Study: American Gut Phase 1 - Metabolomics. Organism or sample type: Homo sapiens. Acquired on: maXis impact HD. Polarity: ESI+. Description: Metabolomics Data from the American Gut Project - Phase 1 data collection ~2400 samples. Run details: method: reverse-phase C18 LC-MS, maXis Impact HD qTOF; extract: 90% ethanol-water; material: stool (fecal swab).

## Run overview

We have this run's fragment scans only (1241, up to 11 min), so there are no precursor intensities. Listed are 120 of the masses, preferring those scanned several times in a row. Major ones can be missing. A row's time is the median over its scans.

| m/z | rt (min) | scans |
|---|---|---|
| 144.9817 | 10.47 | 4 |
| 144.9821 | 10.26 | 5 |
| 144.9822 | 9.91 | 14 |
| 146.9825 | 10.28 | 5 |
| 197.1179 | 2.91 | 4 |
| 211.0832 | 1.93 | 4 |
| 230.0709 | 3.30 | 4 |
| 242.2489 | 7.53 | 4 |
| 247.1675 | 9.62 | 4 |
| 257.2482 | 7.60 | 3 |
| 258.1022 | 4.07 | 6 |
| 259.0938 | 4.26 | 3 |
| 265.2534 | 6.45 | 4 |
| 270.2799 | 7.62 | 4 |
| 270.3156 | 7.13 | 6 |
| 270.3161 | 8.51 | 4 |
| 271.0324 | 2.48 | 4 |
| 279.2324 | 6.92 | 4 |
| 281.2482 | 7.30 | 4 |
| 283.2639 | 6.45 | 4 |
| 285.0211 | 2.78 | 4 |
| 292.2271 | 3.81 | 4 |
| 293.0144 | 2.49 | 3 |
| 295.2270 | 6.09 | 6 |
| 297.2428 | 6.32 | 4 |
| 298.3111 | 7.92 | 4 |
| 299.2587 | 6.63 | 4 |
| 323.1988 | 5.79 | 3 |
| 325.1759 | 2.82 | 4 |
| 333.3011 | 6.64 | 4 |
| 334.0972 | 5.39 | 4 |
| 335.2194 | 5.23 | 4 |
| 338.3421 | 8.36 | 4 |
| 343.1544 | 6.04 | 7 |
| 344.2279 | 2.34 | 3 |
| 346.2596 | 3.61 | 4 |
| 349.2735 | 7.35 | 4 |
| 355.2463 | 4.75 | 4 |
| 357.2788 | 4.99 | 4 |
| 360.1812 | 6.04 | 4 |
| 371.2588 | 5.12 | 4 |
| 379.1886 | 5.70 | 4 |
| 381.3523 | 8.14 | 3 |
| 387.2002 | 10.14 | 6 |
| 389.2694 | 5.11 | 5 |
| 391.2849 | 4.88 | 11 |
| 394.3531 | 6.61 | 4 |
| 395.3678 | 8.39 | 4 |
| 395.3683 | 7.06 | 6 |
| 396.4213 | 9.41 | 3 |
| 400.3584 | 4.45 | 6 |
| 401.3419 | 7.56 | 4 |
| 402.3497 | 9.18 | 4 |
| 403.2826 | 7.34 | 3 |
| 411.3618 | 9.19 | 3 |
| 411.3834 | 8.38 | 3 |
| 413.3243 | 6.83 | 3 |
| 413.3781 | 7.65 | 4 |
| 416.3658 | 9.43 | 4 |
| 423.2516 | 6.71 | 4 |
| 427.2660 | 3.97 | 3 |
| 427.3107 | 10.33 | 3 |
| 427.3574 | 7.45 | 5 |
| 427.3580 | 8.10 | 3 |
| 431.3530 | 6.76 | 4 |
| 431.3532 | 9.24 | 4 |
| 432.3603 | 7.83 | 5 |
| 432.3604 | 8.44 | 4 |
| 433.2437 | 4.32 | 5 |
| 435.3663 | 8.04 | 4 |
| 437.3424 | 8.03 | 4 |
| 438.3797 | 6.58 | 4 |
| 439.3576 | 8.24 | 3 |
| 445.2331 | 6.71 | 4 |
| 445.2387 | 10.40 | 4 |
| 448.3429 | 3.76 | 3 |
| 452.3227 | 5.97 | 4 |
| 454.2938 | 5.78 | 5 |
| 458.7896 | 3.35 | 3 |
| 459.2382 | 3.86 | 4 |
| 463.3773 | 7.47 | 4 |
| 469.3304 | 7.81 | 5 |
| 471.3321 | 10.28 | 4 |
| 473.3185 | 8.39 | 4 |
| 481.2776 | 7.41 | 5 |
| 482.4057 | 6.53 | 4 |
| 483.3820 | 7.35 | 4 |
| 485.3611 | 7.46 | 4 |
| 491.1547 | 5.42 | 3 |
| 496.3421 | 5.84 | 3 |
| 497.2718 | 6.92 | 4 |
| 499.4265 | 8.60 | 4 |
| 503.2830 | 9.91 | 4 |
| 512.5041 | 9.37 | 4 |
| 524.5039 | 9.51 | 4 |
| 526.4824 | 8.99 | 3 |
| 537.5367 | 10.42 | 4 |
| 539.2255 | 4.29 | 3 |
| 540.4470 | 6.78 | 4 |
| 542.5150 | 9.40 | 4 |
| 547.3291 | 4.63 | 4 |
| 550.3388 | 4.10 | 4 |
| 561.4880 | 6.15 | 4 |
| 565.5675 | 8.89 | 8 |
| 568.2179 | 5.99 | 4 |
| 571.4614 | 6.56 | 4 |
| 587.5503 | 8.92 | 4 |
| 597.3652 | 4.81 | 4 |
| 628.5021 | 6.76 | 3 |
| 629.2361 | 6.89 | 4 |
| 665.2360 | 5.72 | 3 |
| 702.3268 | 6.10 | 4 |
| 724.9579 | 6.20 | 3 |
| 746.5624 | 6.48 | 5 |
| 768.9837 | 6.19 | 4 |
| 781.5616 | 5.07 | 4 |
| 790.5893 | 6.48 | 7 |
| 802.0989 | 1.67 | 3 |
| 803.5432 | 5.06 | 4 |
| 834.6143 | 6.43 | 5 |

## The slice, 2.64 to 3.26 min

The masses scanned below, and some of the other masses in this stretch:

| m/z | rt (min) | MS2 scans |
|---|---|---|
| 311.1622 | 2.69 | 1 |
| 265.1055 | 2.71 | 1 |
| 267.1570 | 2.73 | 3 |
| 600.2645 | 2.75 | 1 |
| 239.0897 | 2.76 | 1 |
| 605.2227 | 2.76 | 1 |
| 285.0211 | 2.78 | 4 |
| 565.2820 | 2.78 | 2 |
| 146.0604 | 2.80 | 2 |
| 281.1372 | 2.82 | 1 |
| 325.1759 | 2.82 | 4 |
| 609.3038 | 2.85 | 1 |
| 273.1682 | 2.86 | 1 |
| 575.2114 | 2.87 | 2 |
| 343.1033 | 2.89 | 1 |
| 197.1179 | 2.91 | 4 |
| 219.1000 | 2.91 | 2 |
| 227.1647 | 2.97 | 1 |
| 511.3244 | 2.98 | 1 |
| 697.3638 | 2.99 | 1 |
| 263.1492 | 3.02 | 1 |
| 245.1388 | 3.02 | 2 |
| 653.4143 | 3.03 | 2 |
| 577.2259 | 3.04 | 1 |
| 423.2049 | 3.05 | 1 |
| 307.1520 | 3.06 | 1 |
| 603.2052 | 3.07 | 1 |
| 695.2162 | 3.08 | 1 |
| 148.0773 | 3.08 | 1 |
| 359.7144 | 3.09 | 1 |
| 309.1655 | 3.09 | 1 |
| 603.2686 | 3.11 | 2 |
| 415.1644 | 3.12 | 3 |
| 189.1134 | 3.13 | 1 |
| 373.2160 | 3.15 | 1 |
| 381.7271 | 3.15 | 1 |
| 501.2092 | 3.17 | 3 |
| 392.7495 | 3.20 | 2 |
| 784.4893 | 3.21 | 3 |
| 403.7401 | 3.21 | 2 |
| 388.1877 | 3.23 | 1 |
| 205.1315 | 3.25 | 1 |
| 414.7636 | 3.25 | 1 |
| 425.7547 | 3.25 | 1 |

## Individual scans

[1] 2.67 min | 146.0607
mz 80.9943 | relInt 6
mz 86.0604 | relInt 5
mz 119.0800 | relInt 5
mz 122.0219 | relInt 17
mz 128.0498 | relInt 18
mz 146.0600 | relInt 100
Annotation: The ion is C9H8NO+.

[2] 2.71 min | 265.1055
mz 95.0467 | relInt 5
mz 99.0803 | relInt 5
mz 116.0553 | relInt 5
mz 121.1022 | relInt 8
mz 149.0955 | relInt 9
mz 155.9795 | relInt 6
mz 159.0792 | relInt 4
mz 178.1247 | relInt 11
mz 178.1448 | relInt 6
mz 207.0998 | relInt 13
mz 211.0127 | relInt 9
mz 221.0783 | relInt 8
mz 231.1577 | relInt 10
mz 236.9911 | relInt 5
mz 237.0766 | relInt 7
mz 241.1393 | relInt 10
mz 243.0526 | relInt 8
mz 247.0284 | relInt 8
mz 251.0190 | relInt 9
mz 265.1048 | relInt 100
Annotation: Ion formula probably C12H18NaO5+. This ion alone may not settle the call.

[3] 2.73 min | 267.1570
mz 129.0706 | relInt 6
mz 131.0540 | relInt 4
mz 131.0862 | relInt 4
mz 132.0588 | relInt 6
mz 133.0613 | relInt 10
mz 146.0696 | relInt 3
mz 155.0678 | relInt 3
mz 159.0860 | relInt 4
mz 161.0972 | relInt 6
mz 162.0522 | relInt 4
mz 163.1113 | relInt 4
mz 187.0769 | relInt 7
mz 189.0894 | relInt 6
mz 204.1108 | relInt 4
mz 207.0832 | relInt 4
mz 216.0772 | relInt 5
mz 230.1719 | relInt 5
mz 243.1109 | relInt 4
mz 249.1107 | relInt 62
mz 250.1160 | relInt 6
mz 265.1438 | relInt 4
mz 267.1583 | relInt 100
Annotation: No annotation.

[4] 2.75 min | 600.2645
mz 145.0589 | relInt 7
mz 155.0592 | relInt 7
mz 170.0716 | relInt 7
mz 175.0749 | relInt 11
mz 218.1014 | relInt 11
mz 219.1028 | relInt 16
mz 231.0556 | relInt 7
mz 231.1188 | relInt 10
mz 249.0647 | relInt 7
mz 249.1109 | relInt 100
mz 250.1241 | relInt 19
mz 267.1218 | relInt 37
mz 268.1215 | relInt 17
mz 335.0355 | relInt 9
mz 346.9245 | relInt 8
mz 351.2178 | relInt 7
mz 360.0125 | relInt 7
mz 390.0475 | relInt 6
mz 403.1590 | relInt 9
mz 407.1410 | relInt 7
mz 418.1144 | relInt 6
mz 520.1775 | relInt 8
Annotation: [M+NH4]+ of C28H38O13; a weak lead is Lyoniresinol 9'-glucoside, COc1cc(C2c3c(cc(OC)c(O)c3OC)CC(CO)C2COC2OC(CO)C(O)C(O)C2O)cc(OC)c1O or something close to it. Likely class: Lignan glycosides.
Assigned peaks:
- 520.1775 C25H30NO11+
- 403.1590 C18H27O10+ loss of C10H15NO3
- 351.2178 C20H31O5+
- 267.1218 C14H19O5+
- 249.1109 C14H17O4+
- 219.1028 C16H13N+•
- 218.1014 C9H16NO5+
- 175.0749 C11H11O2+

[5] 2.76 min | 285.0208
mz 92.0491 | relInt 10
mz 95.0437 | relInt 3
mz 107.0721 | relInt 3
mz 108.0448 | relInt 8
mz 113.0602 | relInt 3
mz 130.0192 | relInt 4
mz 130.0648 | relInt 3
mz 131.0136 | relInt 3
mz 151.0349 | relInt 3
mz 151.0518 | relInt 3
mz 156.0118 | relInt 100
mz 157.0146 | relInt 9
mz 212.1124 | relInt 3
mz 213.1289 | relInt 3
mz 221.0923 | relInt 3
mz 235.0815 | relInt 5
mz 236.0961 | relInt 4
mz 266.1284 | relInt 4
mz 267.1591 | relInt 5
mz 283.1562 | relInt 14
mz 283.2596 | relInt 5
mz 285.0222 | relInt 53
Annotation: [M+H]+ of C10H9ClN4O2S; best candidate, uncertain: Sulfachloropyridazine, Nc1ccc(S(=O)(=O)Nc2ccc(Cl)nn2)cc1. Likely class: Benzene and substituted derivatives.
Candidates for C10H9ClN4O2S [M+H]+, with the chance of each:
- Sulfachloropyridazine, Nc1ccc(S(=O)(=O)Nc2ccc(Cl)nn2)cc1, p=0.58
- Sulfaclozine, Nc1ccc(S(=O)(=O)Nc2cncc(Cl)n2)cc1, p=0.36
- sulfachlorpyrazine, Nc1ccc(S(=O)(=O)Nc2cnc(Cl)cn2)cc1, p=0.03
- none of these, p=0.03
Assigned peaks:
- 285.0222 precursor
- 156.0118 C6H6NO2S+ loss of C4H4ClN3
- 108.0448 C6H6NO+ loss of C4H4ClN3OS
- 92.0491 C6H6N+ loss of C4H4ClN3O2S

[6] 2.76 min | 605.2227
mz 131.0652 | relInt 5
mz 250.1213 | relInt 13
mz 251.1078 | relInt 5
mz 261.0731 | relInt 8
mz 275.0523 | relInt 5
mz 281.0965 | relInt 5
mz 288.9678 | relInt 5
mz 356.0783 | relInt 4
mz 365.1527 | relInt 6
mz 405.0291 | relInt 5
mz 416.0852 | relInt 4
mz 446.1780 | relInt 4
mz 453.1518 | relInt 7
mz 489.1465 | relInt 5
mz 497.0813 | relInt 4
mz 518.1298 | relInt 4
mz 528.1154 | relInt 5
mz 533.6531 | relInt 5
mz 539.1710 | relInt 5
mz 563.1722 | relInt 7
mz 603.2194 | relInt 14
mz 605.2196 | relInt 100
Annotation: Comes out with scan 4, and the two masses fit one molecule, C28H38O13, as [M+NH4]+ there and [M+Na]+ here. So this ion is probably C28H38NaO13+.

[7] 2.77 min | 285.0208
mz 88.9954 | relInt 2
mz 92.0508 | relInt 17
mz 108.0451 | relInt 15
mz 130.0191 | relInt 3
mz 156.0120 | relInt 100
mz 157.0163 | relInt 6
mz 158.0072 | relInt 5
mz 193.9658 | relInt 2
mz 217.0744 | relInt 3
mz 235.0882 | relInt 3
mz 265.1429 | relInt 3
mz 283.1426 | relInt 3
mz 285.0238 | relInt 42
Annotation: [M+H]+ of C10H9ClN4O2S, probably Sulfachloropyridazine, Nc1ccc(S(=O)(=O)Nc2ccc(Cl)nn2)cc1. Likely class: Benzene and substituted derivatives.
Candidates for C10H9ClN4O2S [M+H]+, with the chance of each:
- Sulfachloropyridazine, Nc1ccc(S(=O)(=O)Nc2ccc(Cl)nn2)cc1, p=0.88
- Sulfaclozine, Nc1ccc(S(=O)(=O)Nc2cncc(Cl)n2)cc1, p=0.04
- none of these, p=0.08
Assigned peaks:
- 156.0120 C6H6NO2S+ (*S(=O)(=O)c1ccc(N)cc1)
- 108.0451 C6H6NO+ loss of C4H4ClN3OS

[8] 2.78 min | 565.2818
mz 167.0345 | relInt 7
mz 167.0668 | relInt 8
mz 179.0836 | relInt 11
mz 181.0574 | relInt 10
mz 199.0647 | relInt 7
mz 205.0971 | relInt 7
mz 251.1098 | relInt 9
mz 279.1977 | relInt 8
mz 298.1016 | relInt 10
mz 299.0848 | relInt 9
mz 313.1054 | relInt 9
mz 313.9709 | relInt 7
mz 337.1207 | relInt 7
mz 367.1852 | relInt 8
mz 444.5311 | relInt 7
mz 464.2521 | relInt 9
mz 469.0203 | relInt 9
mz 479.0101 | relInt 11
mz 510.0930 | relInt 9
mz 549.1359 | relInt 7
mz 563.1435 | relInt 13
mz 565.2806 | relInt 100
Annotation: Ion formula probably C24H46NaO13+. This ion alone may not settle the call.

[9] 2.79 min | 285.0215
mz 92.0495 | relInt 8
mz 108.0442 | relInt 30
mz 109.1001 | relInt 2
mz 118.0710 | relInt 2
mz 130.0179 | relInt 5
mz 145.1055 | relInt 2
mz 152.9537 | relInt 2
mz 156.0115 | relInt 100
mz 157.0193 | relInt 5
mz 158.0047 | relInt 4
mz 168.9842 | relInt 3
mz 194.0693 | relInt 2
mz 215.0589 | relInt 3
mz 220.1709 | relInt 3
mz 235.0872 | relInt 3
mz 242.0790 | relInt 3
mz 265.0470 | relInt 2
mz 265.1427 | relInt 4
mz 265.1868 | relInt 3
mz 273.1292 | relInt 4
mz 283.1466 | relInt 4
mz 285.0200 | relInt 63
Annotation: [M+H]+ of C10H9ClN4O2S, probably Sulfachloropyridazine, Nc1ccc(S(=O)(=O)Nc2ccc(Cl)nn2)cc1. Likely class: Benzene and substituted derivatives.
Candidates for C10H9ClN4O2S [M+H]+, with the chance of each:
- Sulfachloropyridazine, Nc1ccc(S(=O)(=O)Nc2ccc(Cl)nn2)cc1, p=0.76
- Sulfaclozine, Nc1ccc(S(=O)(=O)Nc2cncc(Cl)n2)cc1, p=0.11
- none of these, p=0.13
Assigned peaks:
- 285.0200 precursor
- 156.0115 C6H6NO2S+ (*S(=O)(=O)c1ccc(N)cc1)
- 108.0442 C6H6NO+ loss of C4H4ClN3OS
- 92.0495 C6H6N+ (*c1ccc(N)cc1)

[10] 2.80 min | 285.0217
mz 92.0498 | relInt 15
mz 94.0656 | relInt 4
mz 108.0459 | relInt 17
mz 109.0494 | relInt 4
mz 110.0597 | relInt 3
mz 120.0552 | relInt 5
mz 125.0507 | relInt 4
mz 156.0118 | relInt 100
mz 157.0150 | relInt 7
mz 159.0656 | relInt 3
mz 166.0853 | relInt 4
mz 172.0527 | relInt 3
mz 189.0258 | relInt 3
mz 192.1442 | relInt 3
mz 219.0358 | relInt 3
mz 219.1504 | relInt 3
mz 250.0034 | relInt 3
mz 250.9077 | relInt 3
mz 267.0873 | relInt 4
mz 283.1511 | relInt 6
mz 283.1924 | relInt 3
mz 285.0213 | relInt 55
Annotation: [M+H]+ of C10H9ClN4O2S, probably Sulfachloropyridazine, Nc1ccc(S(=O)(=O)Nc2ccc(Cl)nn2)cc1. Likely class: Benzene and substituted derivatives.
Candidates for C10H9ClN4O2S [M+H]+, with the chance of each:
- Sulfachloropyridazine, Nc1ccc(S(=O)(=O)Nc2ccc(Cl)nn2)cc1, p=0.86
- Sulfaclozine, Nc1ccc(S(=O)(=O)Nc2cncc(Cl)n2)cc1, p=0.04
- none of these, p=0.10
Assigned peaks:
- 285.0213 precursor
- 156.0118 C6H6NO2S+ (*S(=O)(=O)c1ccc(N)cc1)
- 120.0552 C6H6N3+ loss of C4H4ClNO2S
- 94.0656 C6H8N+ (*c1ccc(N)cc1)
- 92.0498 C6H6N+ (*c1ccc(N)cc1)

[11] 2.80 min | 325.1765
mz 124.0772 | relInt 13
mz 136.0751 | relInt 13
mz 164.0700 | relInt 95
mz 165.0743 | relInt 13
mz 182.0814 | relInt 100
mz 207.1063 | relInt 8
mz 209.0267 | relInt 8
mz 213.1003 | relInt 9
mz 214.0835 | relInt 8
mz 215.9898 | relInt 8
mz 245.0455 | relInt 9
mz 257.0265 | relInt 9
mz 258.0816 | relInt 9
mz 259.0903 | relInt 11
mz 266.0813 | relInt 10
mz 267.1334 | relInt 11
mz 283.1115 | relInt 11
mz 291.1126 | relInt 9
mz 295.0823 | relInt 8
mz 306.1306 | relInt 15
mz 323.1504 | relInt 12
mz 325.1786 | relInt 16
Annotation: Ion formula probably C16H25N2O5+. A better scan would help confirm this.
Assigned peaks:
- 325.1786 precursor
- 267.1334 C13H19N2O4+ loss of C3H6O
- 182.0814 C9H12NO3+ loss of C7H13NO2
- 164.0700 C9H10NO2+ loss of C7H15NO3
- 136.0751 C8H10NO+ loss of C8H15NO4

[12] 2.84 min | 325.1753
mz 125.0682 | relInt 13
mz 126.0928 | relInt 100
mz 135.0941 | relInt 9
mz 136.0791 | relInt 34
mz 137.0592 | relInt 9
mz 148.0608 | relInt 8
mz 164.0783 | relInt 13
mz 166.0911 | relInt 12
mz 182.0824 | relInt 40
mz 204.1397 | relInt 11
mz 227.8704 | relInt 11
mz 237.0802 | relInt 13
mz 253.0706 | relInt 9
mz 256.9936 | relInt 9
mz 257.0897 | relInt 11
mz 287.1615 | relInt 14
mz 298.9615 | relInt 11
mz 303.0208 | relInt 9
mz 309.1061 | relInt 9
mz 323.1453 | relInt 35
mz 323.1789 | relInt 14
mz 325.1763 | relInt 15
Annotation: Ion formula probably C16H25N2O5+. A better scan would help confirm this.

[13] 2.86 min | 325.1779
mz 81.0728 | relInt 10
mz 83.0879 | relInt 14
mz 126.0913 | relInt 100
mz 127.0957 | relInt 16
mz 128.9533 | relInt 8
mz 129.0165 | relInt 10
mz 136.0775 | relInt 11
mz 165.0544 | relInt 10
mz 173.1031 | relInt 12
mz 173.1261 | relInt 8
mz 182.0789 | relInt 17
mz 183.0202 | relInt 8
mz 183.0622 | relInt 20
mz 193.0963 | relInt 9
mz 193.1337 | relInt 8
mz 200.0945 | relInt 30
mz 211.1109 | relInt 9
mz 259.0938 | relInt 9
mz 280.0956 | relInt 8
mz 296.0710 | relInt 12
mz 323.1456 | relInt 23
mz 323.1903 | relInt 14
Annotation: Ion formula probably C16H25N2O5+. A better scan would help confirm this.

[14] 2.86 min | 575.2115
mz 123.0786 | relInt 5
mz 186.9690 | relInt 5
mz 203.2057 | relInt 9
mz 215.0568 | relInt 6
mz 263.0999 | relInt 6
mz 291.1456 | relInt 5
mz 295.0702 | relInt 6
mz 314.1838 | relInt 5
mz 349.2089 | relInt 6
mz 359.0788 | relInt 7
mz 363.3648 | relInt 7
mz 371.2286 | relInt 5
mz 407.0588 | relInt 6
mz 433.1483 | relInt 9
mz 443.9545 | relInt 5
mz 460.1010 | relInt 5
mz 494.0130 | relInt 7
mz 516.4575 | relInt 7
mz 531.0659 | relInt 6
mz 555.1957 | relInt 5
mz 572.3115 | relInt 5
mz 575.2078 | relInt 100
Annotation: Ion formula probably C27H36NaO12+. This ion alone may not settle the call.

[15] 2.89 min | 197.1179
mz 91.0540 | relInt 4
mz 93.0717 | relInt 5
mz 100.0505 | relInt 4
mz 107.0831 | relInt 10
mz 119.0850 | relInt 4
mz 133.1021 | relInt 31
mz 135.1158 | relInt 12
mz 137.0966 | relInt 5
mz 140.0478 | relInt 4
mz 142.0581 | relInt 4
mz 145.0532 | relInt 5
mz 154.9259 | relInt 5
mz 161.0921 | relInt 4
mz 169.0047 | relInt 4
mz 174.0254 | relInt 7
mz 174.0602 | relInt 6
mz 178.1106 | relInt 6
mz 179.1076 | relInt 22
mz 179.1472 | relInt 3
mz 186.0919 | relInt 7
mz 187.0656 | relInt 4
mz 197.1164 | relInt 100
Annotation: The ion is C11H17O3+.

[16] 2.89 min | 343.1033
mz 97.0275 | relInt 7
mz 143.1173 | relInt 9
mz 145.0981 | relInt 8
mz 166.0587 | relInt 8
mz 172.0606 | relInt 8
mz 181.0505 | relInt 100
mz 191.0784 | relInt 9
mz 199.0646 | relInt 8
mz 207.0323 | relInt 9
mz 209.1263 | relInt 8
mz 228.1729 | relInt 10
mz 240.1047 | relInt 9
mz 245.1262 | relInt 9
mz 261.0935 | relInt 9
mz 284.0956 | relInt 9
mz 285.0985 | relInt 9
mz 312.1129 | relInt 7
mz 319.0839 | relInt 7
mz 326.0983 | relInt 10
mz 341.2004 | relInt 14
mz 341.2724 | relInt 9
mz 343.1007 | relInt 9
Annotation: Ion formula probably C15H19O9+. A better scan would help confirm this.

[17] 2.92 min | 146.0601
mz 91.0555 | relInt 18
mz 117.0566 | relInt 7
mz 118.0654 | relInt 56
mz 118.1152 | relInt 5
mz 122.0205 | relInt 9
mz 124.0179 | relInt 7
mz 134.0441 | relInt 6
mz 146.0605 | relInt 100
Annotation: The ion is C9H8NO+. Likely class: Indoles and derivatives.
Assigned peaks:
- 146.0605 precursor
- 118.0654 C8H8N+ loss of CO
- 117.0566 C8H7N+•

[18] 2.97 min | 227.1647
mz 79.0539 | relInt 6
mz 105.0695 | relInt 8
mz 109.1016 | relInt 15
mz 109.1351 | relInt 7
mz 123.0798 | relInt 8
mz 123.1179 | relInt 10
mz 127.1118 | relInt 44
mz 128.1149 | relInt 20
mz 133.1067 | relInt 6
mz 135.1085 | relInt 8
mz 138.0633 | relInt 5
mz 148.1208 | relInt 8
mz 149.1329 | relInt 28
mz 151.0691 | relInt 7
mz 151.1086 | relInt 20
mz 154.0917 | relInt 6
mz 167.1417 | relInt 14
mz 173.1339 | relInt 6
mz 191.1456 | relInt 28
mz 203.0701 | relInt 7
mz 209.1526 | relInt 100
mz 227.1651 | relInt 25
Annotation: Likely formula C13H22O3 ([M+H]+, ion C13H23O3+).
Assigned peaks:
- 227.1651 precursor
- 209.1526 C13H21O2+ loss of H2O
- 167.1417 C11H19O+ loss of C2H4O2
- 149.1329 C11H17+ loss of C2H6O3
- 127.1118 C8H15O+ loss of C5H8O2
- 123.0798 C8H11O+ loss of C5H12O2
- 109.1016 C8H13+ loss of C5H10O3
- 105.0695 C8H9+
- 79.0539 C6H7+ loss of C7H16O3

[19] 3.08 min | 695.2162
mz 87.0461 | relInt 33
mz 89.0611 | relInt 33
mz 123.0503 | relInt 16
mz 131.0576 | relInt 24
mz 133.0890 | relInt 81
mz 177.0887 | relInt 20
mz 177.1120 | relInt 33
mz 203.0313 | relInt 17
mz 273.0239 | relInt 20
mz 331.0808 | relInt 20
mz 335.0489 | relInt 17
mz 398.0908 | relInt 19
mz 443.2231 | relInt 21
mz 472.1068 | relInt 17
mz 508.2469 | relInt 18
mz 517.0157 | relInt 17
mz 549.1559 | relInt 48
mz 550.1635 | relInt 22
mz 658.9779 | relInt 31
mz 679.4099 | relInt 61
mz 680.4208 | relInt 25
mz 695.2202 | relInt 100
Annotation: Mass differences fit C6H10O4 to 549.1559.

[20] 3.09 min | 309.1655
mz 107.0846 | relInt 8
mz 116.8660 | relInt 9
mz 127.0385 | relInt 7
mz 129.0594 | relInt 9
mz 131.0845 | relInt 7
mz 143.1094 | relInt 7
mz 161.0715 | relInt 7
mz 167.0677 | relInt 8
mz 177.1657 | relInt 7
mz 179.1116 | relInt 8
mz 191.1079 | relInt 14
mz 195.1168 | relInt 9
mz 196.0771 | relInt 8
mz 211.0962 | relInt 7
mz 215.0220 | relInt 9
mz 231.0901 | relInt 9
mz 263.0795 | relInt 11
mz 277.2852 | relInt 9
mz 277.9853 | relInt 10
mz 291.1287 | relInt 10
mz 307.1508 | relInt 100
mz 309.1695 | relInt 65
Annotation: Small ions: 131.0845 C10H11+, 107.0846 C8H11+.

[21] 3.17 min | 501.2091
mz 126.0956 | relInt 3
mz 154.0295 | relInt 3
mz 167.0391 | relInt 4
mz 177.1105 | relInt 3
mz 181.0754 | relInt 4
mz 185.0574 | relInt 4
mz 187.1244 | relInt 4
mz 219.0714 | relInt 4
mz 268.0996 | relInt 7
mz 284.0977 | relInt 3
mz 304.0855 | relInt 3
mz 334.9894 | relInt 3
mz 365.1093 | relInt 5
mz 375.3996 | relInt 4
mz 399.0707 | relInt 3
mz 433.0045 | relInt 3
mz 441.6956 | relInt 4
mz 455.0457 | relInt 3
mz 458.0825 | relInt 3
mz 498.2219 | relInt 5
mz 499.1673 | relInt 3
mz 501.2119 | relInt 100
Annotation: The ion is C25H34NaO9+. This ion alone may not settle the call.

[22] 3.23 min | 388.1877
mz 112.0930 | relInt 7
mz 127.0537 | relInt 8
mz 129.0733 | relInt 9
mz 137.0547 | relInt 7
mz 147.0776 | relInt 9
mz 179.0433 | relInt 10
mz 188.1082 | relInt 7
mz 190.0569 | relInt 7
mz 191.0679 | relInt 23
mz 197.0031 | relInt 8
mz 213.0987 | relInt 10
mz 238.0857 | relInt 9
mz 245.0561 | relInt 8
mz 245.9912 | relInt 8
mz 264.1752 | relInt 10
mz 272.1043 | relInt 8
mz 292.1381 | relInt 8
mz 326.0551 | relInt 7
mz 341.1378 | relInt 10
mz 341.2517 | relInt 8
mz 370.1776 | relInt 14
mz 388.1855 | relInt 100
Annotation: Mass differences fit H2O to 370.1776. Small ions: 127.0537 C10H7+.

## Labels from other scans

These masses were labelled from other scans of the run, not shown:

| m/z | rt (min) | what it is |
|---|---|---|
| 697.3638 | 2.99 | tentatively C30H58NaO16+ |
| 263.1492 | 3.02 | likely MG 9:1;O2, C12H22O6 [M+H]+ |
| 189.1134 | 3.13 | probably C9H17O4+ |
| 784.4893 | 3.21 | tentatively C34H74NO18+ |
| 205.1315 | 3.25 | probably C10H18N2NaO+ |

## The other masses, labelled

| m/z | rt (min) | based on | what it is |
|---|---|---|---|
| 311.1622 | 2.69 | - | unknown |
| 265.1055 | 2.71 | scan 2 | tentatively C12H18NaO5+ |
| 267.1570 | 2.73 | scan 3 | unknown |
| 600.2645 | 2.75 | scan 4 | tentatively Lyoniresinol 9'-glucoside or an isomer, C28H38O13 [M+NH4]+ |
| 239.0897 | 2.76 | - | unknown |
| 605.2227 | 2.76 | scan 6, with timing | probably [M+Na]+ of the molecule that gives 600.2645 (tentatively Lyoniresinol 9'-glucoside or an isomer) |
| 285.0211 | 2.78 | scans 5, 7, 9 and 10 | likely Sulfachloropyridazine, C10H9ClN4O2S [M+H]+, often an added standard |
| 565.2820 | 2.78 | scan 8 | tentatively C24H46NaO13+ |
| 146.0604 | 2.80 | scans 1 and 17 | probably C9H8NO+ |
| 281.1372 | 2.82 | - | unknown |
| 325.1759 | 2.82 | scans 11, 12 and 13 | tentatively C16H25N2O5+ |
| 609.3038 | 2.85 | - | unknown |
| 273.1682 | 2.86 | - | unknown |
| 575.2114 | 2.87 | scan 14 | tentatively C27H36NaO12+ |
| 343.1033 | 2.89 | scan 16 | tentatively C15H19O9+ |
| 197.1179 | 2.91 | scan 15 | probably C11H17O3+ |
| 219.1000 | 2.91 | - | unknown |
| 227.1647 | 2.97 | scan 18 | probably C13H22O3 [M+H]+ |
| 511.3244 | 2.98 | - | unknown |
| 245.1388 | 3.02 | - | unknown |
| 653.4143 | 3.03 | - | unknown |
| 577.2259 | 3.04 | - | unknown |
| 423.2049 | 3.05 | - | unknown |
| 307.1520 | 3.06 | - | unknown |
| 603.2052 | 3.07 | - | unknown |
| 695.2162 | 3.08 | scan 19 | unknown |
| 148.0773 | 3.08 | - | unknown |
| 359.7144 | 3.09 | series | likely a PEG-type polymer or detergent, one of a series with steps of C2H4O |
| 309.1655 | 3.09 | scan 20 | unknown |
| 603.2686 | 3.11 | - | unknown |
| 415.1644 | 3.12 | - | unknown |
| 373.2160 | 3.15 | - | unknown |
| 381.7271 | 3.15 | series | likely a PEG-type polymer or detergent, one of a series with steps of C2H4O |
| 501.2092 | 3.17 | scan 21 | probably C25H34NaO9+ |
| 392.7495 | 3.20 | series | likely a PEG-type polymer or detergent, one of a series with steps of C2H4O |
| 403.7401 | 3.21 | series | likely a PEG-type polymer or detergent, one of a series with steps of C2H4O |
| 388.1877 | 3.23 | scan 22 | unknown |
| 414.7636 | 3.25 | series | likely a PEG-type polymer or detergent, one of a series with steps of C2H4O |
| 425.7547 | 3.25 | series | likely a PEG-type polymer or detergent, one of a series with steps of C2H4O |

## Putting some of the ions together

- At 2.75 min, 2 masses probably come from one molecule, tentatively Lyoniresinol 9'-glucoside or an isomer (C28H38O13): 600.2645 [M+NH4]+ and 605.2227 [M+Na]+.